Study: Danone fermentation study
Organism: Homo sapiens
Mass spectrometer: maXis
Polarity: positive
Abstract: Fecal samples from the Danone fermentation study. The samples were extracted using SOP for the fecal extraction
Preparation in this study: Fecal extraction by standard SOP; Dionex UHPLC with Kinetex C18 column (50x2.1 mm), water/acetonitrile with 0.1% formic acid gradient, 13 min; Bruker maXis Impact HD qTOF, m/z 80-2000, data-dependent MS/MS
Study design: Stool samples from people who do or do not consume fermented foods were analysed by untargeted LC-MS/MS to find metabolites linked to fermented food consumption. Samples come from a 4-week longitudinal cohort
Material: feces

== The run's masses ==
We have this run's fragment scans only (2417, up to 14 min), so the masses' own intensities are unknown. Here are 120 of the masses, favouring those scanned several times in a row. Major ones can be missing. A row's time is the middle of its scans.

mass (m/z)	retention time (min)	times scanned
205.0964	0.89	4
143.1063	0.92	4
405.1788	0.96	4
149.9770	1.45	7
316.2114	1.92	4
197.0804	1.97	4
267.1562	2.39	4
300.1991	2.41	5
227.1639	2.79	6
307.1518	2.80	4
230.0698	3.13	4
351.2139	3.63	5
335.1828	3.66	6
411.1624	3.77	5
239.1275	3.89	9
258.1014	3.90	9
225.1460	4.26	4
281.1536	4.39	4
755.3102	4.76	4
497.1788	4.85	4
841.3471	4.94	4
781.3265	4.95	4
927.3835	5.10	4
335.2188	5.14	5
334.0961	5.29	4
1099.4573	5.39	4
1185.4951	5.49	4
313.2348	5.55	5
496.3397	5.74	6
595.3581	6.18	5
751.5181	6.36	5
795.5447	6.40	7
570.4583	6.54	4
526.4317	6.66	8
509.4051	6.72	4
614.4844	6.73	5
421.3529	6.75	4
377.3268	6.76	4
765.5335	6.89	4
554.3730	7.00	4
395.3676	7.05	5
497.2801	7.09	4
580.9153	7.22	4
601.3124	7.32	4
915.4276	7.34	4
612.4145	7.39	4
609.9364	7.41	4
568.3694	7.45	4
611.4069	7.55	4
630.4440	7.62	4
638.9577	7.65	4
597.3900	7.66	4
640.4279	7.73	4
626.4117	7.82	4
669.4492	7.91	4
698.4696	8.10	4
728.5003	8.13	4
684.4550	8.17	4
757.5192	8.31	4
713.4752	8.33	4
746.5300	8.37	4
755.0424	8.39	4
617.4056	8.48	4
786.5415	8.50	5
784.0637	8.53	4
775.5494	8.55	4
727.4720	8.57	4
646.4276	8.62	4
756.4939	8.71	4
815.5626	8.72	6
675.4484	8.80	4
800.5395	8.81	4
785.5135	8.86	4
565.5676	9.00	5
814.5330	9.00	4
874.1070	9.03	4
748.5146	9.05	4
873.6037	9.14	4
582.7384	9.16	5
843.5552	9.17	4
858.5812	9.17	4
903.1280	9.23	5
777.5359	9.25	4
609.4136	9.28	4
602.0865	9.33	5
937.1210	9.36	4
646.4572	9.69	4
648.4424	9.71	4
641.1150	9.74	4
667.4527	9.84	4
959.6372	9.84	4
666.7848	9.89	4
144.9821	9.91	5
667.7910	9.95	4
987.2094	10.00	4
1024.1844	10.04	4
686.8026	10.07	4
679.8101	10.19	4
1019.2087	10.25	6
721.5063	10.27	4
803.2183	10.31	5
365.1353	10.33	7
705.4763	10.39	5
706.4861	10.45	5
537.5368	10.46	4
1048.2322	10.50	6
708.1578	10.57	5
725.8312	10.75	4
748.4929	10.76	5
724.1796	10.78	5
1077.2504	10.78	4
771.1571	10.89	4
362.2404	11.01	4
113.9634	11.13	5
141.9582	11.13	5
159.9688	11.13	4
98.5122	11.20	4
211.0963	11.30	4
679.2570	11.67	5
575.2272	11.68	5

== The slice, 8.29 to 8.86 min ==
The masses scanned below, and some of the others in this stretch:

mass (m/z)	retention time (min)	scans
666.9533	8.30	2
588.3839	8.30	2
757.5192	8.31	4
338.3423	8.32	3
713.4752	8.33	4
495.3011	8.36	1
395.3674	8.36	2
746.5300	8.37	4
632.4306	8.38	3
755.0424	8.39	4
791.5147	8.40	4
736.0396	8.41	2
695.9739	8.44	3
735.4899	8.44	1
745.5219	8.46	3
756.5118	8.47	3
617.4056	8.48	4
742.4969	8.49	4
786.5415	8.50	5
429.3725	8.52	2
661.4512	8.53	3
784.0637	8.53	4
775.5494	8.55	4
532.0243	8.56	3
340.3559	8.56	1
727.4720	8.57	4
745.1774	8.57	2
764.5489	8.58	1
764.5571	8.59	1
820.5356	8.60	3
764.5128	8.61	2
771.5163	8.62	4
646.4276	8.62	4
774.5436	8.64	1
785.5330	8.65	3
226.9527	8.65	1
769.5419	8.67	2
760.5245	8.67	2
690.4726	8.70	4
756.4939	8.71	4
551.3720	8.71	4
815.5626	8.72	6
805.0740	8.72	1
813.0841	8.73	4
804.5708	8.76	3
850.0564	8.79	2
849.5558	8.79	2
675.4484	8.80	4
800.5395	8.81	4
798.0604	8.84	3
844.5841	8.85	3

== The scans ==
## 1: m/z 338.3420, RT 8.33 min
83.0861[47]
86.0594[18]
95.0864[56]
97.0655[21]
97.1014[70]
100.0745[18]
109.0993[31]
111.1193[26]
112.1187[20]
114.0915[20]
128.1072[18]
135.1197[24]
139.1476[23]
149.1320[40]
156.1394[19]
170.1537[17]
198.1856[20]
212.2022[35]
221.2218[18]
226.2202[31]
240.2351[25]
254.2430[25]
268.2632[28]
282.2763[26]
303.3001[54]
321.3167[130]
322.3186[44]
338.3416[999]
Likely the lipid FA 22:1 amide (C22H43NO, [M+H]+). A better scan would help confirm this.
Fragment ions: 338.3416: C22H44NO+ (precursor) | 321.3167: C22H41O+ (loss of NH3) | 268.2632: C17H34NO+ (loss of C5H10) | 198.1856: C12H24NO+ | 170.1537: C10H20NO+ | 149.1320: C11H17+ | 139.1476: C10H19+ | 128.1072: C7H14NO+ | 114.0915: C6H12NO+ | 97.1014: C7H13+ | 97.0655: C6H9O+ | 95.0864: C7H11+ | 86.0594: C4H8NO+ | 83.0861: C6H11+

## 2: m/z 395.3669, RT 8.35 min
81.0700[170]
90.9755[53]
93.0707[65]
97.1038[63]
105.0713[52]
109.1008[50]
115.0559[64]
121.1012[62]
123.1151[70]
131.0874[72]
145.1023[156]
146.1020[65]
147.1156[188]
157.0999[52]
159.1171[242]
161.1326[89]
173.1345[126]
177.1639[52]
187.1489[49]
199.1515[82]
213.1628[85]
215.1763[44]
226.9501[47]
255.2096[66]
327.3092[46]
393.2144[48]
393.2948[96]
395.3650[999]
Tentative composition C29H47+.

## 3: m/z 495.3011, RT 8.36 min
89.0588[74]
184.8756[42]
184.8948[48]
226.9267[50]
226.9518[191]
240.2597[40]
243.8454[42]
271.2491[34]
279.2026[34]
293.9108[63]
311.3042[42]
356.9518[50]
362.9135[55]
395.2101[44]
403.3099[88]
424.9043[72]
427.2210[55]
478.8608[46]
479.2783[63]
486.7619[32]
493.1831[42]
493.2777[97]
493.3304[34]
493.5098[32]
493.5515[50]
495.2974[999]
Tentative composition C29H45NaO3P+. This ion alone may not settle the call.

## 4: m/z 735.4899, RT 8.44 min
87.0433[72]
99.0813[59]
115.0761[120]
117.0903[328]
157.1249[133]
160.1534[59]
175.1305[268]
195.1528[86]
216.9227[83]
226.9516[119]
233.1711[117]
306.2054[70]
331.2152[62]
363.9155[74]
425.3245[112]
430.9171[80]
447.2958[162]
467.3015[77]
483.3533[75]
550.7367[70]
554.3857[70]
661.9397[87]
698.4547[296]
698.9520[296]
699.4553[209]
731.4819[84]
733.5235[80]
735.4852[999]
Fragments with one fitting formula: 115.0761 C6H11O2+, 87.0433 C4H7O2+. No confident formula. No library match.

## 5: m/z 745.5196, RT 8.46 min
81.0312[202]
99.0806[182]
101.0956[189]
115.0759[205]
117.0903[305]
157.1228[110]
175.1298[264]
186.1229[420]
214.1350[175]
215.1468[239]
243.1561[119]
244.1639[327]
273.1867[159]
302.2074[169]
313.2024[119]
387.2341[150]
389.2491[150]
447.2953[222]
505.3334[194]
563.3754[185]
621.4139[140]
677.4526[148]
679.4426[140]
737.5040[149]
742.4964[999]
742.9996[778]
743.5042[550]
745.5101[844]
Fragments with one fitting formula: 157.1228 C9H17O2+, 115.0759 C6H11O2+, 99.0806 C6H11O+. No confident formula. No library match.

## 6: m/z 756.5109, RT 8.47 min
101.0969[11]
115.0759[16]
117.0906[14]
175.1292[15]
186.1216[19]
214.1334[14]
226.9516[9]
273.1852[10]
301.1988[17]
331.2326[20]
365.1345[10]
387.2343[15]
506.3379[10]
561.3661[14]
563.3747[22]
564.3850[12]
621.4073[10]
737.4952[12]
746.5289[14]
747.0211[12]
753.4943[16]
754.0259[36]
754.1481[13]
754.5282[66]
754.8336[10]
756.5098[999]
Fragments with one fitting formula: 115.0759 C6H11O2+, 101.0969 C6H13O+. No confident formula. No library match.

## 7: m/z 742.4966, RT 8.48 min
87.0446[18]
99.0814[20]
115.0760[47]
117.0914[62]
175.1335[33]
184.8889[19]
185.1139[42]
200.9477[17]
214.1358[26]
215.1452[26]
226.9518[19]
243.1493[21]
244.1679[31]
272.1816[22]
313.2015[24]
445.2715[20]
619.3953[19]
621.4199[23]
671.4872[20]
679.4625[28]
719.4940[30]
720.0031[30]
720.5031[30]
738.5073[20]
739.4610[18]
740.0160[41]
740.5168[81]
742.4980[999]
Fragments with one fitting formula: 117.0914 C6H13O2+, 115.0760 C6H11O2+, 87.0446 C4H7O2+. No confident formula. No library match.

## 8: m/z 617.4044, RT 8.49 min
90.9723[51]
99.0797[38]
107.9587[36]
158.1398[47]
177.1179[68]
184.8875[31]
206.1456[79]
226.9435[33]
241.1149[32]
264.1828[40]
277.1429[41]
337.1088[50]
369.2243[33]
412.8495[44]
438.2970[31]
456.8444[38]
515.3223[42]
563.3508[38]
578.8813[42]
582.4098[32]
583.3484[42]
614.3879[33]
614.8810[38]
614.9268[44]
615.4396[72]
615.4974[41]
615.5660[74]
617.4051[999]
Tentative composition C36H57O8+. A better scan would help confirm this.

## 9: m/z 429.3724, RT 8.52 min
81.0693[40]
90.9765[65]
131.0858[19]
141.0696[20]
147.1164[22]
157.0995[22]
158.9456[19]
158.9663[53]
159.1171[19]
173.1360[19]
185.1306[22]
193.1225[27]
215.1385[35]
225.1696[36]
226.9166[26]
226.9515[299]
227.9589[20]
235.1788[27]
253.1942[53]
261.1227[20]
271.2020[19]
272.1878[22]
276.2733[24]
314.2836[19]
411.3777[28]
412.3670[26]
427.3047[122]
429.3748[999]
Ion formula C29H49O2+; adduct and structure open. A better scan would help confirm this.

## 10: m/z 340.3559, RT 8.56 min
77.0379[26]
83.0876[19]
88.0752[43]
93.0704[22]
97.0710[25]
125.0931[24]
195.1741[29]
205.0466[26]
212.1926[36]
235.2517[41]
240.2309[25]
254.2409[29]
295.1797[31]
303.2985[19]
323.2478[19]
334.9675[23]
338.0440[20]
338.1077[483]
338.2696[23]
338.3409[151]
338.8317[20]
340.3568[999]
Tentative composition C22H46NO+. A better scan would help confirm this.

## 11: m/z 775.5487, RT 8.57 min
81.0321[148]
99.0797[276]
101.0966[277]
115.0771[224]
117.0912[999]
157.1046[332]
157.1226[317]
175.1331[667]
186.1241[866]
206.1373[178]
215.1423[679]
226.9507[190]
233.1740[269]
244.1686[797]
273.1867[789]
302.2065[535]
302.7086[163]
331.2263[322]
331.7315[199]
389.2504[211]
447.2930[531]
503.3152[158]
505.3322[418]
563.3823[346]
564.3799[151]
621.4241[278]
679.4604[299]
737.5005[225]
Fragments with one fitting formula: 157.1226 C9H17O2+, 117.0912 C6H13O2+, 101.0966 C6H13O+. No confident formula. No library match.

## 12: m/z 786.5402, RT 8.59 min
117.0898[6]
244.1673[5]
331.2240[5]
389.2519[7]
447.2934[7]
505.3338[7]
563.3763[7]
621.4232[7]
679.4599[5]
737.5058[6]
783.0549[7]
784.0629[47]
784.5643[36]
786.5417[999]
Tentative composition C46H77NO7P+. A better scan would help confirm this.

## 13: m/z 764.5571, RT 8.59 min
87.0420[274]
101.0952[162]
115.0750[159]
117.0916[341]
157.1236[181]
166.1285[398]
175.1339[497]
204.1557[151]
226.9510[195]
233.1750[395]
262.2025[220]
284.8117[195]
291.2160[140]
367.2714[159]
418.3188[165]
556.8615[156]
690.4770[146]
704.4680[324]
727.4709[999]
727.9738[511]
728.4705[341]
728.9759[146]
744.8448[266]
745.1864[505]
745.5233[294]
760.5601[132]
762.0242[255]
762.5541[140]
Tentative composition C44H79NO7P+. A better scan would help confirm this.

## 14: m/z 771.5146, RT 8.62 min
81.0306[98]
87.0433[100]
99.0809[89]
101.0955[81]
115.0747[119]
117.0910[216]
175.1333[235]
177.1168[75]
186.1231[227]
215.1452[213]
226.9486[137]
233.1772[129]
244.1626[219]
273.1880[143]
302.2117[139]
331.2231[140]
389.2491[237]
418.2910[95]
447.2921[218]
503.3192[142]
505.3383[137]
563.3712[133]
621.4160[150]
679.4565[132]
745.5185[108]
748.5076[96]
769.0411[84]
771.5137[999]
Fragments with one fitting formula: 117.0910 C6H13O2+, 99.0809 C6H11O+, 87.0433 C4H7O2+. No confident formula. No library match.

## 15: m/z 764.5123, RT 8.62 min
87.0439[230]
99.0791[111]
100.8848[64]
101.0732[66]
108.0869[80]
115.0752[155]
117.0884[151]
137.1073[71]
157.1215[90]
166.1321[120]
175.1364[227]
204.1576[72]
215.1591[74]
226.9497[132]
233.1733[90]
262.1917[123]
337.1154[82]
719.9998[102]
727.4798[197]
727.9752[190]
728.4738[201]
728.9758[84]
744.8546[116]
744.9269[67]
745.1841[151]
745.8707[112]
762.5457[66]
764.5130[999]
Fragments with one fitting formula: 137.1073 C8H13N2+, 87.0439 C4H7O2+. No confident formula. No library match.

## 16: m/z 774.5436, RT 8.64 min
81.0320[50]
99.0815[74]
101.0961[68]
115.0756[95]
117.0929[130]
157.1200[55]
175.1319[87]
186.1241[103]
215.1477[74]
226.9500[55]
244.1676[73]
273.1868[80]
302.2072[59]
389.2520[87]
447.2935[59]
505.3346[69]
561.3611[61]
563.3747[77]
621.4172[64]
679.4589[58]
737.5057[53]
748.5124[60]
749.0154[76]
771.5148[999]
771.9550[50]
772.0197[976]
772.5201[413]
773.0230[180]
Fragments with one fitting formula: 115.0756 C6H11O2+, 101.0961 C6H13O+. No confident formula. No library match.

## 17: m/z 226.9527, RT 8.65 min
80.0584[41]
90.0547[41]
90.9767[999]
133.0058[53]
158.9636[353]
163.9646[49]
Reads as salt cluster ion.

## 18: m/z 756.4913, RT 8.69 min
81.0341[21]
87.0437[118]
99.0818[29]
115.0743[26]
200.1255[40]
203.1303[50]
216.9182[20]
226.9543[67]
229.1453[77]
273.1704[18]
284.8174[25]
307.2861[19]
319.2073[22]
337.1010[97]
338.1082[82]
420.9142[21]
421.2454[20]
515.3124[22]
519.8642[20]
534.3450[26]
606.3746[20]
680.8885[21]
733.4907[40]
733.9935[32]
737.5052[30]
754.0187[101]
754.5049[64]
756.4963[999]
Fragments with one fitting formula: 87.0437 C4H7O2+, 81.0341 C5H5O+. No confident formula. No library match.

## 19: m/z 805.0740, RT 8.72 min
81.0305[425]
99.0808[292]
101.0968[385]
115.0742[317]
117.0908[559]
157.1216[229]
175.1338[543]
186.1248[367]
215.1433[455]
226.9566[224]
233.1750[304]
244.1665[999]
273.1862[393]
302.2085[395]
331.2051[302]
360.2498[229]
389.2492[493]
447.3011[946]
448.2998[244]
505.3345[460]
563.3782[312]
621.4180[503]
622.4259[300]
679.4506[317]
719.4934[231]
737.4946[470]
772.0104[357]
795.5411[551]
Fragments with one fitting formula: 101.0968 C6H13O+, 99.0808 C6H11O+. No confident formula. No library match.

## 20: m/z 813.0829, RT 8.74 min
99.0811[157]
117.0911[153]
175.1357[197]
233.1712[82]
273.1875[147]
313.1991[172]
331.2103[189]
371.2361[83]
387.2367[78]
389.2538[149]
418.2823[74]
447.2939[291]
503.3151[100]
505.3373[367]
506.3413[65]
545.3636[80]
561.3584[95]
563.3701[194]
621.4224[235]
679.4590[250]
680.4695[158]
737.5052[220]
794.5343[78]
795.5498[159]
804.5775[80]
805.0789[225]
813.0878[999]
Fragments with one fitting formula: 117.0911 C6H13O2+, 99.0811 C6H11O+. No confident formula. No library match.

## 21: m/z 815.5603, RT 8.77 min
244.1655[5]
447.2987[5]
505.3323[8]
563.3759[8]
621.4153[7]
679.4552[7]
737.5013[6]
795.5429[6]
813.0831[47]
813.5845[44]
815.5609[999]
Tentative composition C42H82NNaO10P+. What was isolated is the M+1 isotope of that ion.

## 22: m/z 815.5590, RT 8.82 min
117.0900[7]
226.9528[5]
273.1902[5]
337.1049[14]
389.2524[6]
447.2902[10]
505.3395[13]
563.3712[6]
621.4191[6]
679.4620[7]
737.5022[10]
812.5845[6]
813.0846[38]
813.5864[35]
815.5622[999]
Tentative composition C42H82NNaO10P+. What was isolated is the M+1 isotope of that ion.

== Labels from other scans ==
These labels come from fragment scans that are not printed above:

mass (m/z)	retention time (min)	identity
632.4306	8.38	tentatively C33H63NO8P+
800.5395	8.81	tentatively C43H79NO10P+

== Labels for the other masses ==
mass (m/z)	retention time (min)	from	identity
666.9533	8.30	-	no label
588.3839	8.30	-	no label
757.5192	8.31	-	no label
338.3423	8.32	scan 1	likely FA 22:1 amide, C22H43NO [M+H]+, usually a lab contaminant
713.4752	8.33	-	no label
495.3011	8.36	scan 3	tentatively C29H45NaO3P+
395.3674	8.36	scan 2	tentatively C29H47+
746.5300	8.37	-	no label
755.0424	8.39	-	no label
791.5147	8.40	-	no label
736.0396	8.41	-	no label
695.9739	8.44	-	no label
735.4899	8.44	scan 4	no label
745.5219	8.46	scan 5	no label
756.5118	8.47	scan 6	no label
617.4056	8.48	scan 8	tentatively C36H57O8+
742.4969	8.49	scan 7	no label
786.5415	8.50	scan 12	tentatively C46H77NO7P+
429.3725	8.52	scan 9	probably C29H49O2+
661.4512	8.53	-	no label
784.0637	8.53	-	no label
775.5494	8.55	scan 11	no label
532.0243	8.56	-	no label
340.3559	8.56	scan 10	tentatively C22H46NO+
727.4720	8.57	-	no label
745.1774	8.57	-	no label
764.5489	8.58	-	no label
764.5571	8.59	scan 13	tentatively C44H79NO7P+
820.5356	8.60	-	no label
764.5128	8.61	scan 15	no label
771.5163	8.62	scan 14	no label
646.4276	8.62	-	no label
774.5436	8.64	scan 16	no label
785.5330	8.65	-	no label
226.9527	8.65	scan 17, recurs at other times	probably a salt cluster ion (perhaps background, or a peak's tail)
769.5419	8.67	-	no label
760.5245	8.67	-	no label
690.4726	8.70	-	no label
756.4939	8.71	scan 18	no label
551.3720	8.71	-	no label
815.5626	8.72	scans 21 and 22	perhaps an isotope peak of C42H82NNaO10P+
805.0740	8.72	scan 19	no label
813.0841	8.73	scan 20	no label
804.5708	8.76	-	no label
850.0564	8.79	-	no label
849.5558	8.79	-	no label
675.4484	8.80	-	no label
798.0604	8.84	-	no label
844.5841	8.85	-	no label